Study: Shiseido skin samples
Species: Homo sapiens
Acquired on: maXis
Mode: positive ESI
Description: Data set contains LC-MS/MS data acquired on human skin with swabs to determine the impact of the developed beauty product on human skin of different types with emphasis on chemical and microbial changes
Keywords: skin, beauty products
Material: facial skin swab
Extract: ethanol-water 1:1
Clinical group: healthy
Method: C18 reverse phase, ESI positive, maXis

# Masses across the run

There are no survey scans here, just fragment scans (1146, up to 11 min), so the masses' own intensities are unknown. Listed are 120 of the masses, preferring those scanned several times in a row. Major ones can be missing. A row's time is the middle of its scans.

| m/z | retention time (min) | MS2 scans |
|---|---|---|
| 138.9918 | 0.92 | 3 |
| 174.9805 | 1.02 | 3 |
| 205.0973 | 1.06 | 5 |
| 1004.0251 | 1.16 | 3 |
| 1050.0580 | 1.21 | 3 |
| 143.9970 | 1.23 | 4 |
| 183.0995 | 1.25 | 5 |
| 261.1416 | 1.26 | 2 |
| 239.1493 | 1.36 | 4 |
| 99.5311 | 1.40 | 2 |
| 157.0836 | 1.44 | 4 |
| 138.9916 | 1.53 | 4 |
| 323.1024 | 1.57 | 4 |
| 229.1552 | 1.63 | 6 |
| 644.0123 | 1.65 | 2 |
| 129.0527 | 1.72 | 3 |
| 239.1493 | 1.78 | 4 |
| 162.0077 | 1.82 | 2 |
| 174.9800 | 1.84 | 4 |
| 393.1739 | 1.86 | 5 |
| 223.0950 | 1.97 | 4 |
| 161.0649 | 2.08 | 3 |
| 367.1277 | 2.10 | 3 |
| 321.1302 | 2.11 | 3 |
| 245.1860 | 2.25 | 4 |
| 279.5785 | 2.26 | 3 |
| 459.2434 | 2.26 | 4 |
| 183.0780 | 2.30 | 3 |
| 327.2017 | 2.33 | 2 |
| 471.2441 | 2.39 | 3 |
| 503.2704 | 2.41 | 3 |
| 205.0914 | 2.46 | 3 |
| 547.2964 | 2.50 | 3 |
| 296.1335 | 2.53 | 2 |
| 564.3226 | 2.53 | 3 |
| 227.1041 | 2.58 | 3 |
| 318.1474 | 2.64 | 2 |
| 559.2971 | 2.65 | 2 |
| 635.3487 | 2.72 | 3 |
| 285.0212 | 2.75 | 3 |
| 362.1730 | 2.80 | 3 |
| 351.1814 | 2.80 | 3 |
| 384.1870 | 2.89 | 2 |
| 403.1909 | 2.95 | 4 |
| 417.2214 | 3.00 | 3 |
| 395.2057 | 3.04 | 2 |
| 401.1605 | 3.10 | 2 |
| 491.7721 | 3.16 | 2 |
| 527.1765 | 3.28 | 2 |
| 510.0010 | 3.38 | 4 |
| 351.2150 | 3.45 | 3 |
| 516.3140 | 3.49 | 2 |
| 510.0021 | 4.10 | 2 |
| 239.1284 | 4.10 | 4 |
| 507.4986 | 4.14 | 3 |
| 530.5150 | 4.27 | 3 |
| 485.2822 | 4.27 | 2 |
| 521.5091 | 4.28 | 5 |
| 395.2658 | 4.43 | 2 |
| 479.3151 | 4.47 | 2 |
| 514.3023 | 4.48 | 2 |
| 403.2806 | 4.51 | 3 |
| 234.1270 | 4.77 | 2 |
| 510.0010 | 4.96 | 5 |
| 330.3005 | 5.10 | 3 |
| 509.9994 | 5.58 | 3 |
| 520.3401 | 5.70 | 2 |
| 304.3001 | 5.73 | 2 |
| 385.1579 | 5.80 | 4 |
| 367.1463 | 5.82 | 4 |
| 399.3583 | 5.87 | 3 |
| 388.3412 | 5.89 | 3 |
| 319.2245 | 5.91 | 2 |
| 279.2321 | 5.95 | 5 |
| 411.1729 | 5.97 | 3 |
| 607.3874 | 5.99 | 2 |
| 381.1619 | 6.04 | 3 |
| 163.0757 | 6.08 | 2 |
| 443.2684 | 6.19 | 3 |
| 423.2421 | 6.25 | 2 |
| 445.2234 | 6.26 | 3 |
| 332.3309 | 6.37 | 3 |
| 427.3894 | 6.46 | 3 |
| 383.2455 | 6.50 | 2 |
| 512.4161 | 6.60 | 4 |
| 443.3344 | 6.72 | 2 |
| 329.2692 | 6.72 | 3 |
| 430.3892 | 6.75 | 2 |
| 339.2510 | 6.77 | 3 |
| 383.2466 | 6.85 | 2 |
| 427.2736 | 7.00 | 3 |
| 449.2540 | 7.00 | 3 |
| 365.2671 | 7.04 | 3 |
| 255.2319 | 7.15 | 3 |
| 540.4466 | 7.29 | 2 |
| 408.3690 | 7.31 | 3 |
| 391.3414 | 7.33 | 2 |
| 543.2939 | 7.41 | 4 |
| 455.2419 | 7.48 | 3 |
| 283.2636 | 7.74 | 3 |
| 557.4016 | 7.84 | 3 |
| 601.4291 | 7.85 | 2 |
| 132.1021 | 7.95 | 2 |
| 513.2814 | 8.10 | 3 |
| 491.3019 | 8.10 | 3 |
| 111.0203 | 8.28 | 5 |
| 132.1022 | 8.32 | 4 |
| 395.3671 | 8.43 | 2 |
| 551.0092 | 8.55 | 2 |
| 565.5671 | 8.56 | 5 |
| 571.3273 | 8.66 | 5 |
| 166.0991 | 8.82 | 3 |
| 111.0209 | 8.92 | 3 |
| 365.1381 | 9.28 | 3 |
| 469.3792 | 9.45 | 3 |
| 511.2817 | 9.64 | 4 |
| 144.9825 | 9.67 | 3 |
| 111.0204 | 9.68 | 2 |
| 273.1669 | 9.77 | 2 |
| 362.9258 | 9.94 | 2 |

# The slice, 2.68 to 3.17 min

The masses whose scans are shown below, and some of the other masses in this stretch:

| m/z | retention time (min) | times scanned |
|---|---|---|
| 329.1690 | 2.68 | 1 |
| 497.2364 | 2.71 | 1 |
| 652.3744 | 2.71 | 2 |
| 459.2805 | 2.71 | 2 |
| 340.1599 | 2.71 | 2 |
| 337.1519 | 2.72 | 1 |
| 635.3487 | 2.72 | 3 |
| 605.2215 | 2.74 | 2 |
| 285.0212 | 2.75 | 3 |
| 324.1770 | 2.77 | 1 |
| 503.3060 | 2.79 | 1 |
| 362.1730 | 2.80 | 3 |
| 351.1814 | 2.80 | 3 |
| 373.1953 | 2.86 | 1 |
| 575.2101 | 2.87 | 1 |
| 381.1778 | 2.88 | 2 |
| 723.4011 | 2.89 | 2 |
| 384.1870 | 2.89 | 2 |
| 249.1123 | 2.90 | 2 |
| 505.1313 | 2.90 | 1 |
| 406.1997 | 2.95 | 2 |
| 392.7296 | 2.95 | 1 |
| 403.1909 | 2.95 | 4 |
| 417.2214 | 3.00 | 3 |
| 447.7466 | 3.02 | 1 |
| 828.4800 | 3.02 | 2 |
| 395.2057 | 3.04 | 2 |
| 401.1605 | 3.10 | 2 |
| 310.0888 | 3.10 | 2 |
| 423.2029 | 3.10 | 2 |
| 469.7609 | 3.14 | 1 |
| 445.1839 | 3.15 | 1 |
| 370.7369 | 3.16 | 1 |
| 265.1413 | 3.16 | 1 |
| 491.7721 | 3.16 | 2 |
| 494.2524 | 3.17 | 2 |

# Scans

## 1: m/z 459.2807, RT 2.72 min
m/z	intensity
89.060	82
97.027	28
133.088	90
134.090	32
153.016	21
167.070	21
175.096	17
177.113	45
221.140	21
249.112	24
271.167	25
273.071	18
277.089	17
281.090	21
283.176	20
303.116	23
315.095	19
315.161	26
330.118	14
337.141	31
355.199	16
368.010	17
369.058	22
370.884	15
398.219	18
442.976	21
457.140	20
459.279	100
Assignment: The ion is C20H43O11+.

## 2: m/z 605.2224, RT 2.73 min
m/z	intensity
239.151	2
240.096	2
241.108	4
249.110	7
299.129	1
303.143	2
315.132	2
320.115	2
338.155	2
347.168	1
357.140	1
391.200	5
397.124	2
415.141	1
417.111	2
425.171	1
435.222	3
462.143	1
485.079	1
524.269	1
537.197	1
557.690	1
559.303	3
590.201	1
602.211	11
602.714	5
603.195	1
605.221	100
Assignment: Best ion formula, uncertain: C28H38NaO13+.
Annotated peaks:
  m/z 605.221 C28H38NaO13+ (precursor)
  m/z 417.111 C19H22NaO9+ (C9H16O4 lost)
  m/z 397.124 C20H22NaO7+
  m/z 357.140 C13H25O11+
  m/z 315.132 C11H23O10+
  m/z 299.129 C18H19O4+
  m/z 241.108 C12H17O5+
  m/z 239.151 C10H23O6+

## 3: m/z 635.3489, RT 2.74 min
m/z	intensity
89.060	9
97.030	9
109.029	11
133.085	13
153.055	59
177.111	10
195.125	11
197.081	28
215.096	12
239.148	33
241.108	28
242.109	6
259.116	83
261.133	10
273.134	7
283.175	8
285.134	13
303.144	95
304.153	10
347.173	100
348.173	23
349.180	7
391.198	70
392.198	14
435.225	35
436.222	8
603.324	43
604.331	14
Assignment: Mass differences fit CH4O to 603.324. Fragments with one fitting formula: 89.060 C4H9O2+.

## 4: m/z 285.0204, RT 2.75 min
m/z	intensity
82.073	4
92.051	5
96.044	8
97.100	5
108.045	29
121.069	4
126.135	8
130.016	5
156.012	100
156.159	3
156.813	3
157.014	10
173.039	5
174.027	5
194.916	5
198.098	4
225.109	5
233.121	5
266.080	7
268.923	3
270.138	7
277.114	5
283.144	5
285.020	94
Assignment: [M+H]+ of C10H9ClN4O2S; a weak lead is Sulfaclozine, Nc1ccc(S(=O)(=O)Nc2cncc(Cl)n2)cc1 or something close to it. Likely class: Benzene and substituted derivatives.
Annotated peaks:
  m/z 285.020 C10H10ClN4O2S+ (precursor)
  m/z 173.039 C6H9N2O2S+ (C4HClN2 lost)
  m/z 156.012 C6H6NO2S+ (C4H4ClN3 lost)
  m/z 130.016 C4H5ClN3+ (C6H5NO2S lost)
  m/z 108.045 C6H6NO+ (C4H4ClN3OS lost)
  m/z 96.044 C5H6NO+ (C5H4ClN3OS lost)
  m/z 92.051 C6H6N+ (C4H4ClN3O2S lost)

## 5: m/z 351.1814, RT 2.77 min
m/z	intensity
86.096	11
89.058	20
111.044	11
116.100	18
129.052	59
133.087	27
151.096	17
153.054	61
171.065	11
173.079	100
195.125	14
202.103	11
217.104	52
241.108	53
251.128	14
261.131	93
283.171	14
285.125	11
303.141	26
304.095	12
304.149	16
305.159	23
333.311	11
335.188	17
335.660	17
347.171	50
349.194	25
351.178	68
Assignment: Fragments with one fitting formula: 89.058 C4H9O2+, 86.096 C5H12N+.

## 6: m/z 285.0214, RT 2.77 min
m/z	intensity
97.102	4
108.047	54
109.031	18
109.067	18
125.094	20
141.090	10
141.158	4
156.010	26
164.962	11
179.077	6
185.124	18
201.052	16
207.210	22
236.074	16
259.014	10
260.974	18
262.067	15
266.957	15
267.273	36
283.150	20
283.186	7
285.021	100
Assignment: Best ion formula, uncertain: C10H10ClN4O2S+.

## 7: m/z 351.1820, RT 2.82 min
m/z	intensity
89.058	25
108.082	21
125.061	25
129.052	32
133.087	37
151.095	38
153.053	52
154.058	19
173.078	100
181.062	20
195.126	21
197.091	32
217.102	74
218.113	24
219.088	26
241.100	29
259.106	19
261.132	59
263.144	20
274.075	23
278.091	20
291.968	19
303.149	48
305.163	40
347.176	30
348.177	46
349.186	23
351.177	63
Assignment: Fragments with one fitting formula: 108.082 C7H10N+, 89.058 C4H9O2+.

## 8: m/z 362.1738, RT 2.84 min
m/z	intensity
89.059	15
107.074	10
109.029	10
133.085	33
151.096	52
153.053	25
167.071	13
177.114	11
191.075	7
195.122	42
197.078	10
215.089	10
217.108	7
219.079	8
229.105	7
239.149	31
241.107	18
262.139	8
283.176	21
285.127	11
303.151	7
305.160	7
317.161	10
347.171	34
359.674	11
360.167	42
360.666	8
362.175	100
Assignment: Fragments with one fitting formula: 89.059 C4H9O2+.

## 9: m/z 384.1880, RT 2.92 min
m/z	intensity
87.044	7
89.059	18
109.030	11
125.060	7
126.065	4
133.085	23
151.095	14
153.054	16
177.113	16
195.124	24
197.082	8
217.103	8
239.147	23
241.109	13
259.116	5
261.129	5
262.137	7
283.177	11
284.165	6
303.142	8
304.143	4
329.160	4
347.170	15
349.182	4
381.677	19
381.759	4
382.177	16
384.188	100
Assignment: Fragments with one fitting formula: 89.059 C4H9O2+, 87.044 C4H7O2+.

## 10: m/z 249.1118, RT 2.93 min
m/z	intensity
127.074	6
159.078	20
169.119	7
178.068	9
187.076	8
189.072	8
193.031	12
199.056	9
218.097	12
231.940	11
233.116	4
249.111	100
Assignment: Best ion formula, uncertain: C14H17O4+. A better scan would help confirm this.

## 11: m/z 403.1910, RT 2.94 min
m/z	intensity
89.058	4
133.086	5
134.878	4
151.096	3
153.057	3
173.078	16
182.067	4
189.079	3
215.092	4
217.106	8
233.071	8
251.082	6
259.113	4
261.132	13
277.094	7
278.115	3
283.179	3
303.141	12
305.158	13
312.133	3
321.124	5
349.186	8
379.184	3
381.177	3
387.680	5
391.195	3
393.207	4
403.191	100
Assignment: Fragments with one fitting formula: 89.058 C4H9O2+.

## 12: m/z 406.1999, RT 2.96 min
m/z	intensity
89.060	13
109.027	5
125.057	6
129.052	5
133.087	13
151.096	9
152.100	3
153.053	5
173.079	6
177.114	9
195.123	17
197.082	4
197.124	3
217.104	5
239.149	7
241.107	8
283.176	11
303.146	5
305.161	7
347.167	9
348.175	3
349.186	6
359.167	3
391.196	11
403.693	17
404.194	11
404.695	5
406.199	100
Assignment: Fragments with one fitting formula: 89.060 C4H9O2+.

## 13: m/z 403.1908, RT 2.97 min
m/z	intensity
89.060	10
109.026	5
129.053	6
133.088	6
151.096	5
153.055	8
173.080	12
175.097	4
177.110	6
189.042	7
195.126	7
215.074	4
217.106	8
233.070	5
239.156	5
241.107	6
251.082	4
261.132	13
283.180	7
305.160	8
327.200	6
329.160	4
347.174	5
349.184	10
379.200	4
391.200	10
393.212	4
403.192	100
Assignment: Fragments with one fitting formula: 89.060 C4H9O2+.

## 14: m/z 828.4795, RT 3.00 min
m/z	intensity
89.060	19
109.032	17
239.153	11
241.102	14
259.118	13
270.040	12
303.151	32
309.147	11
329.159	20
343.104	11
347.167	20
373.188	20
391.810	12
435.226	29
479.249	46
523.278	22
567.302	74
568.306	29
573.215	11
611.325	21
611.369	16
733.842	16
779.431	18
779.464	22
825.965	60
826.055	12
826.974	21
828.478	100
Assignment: Fragments with one fitting formula: 89.060 C4H9O2+.

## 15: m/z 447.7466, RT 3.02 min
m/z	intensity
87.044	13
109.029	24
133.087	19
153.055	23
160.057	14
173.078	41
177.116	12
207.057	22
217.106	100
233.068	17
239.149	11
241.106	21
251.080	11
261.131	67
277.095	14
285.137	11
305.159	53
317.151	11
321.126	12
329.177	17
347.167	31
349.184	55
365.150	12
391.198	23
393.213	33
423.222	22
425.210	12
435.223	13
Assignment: Fragments with one fitting formula: 87.044 C4H7O2+.

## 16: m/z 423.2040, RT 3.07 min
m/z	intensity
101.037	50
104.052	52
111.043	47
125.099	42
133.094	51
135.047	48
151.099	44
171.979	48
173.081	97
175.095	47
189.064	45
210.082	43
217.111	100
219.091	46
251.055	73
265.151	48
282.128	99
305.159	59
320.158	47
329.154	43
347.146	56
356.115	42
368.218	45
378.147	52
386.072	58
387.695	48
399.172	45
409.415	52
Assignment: Best ion formula, uncertain: C22H31O8+. A better scan would help confirm this. Much of the strong signal is not assigned to this ion.

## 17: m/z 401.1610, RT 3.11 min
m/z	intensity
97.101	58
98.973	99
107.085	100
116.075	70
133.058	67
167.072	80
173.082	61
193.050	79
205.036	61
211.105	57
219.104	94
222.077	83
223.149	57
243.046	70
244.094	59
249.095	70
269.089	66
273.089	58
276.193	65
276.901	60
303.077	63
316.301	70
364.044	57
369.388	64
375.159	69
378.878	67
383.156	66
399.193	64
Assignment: Best ion formula, uncertain: C22H25O7+. A better scan would help confirm this.

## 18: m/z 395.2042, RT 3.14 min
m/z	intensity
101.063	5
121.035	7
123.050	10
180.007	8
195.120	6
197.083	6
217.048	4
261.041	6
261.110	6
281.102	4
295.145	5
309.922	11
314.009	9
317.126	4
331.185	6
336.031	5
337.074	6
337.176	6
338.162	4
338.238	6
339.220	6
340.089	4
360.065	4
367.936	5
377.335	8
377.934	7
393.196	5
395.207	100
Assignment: Best ion formula, uncertain: C19H32NaO7+. Another ion of the same compound would help confirm this.

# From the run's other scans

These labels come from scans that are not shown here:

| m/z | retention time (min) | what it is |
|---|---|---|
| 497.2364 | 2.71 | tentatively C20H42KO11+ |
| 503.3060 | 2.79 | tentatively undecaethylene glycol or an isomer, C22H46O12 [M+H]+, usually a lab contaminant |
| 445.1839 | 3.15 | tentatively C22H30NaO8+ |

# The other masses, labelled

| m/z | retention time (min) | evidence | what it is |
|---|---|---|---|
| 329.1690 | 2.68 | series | likely a PEG-type polymer or detergent, in a series 44.026 Da apart in neutral mass |
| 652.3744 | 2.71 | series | likely a PEG-type polymer or detergent, in a series 44.026 Da apart in neutral mass |
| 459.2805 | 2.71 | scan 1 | probably C20H43O11+ |
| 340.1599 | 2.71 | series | likely a PEG-type polymer or detergent, in a series 44.026 Da apart in neutral mass |
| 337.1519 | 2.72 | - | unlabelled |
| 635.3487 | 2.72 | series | likely a PEG-type polymer or detergent, in a series 44.026 Da apart in neutral mass |
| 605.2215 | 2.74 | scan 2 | tentatively C28H38NaO13+ |
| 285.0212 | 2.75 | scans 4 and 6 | tentatively Sulfaclozine or an isomer, C10H9ClN4O2S [M+H]+, often an added standard |
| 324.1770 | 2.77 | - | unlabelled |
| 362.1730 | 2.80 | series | likely a PEG-type polymer or detergent, in a series 44.026 Da apart in neutral mass |
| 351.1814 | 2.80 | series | likely a PEG-type polymer or detergent, in a series 44.026 Da apart in neutral mass |
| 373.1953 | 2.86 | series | likely a PEG-type polymer or detergent, in a series 44.026 Da apart in neutral mass |
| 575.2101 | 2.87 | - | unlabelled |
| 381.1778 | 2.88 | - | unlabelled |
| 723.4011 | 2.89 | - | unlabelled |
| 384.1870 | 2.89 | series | likely a PEG-type polymer or detergent, in a series 44.026 Da apart in neutral mass |
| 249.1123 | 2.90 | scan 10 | tentatively C14H17O4+ |
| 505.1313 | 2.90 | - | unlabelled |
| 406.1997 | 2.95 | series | likely a PEG-type polymer or detergent, in a series 44.026 Da apart in neutral mass |
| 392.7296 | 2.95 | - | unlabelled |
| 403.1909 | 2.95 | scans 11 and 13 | unlabelled |
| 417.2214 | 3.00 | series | likely a PEG-type polymer or detergent, in a series 44.026 Da apart in neutral mass |
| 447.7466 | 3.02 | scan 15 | unlabelled |
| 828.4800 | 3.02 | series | likely a PEG-type polymer or detergent, in a series 44.026 Da apart in neutral mass |
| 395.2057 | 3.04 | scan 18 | tentatively C19H32NaO7+, in a PEG-type series, so probably a contaminant |
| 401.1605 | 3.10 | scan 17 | tentatively C22H25O7+ |
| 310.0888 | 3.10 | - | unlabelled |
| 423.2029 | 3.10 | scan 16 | tentatively C22H31O8+ (the spectrum may be mixed) |
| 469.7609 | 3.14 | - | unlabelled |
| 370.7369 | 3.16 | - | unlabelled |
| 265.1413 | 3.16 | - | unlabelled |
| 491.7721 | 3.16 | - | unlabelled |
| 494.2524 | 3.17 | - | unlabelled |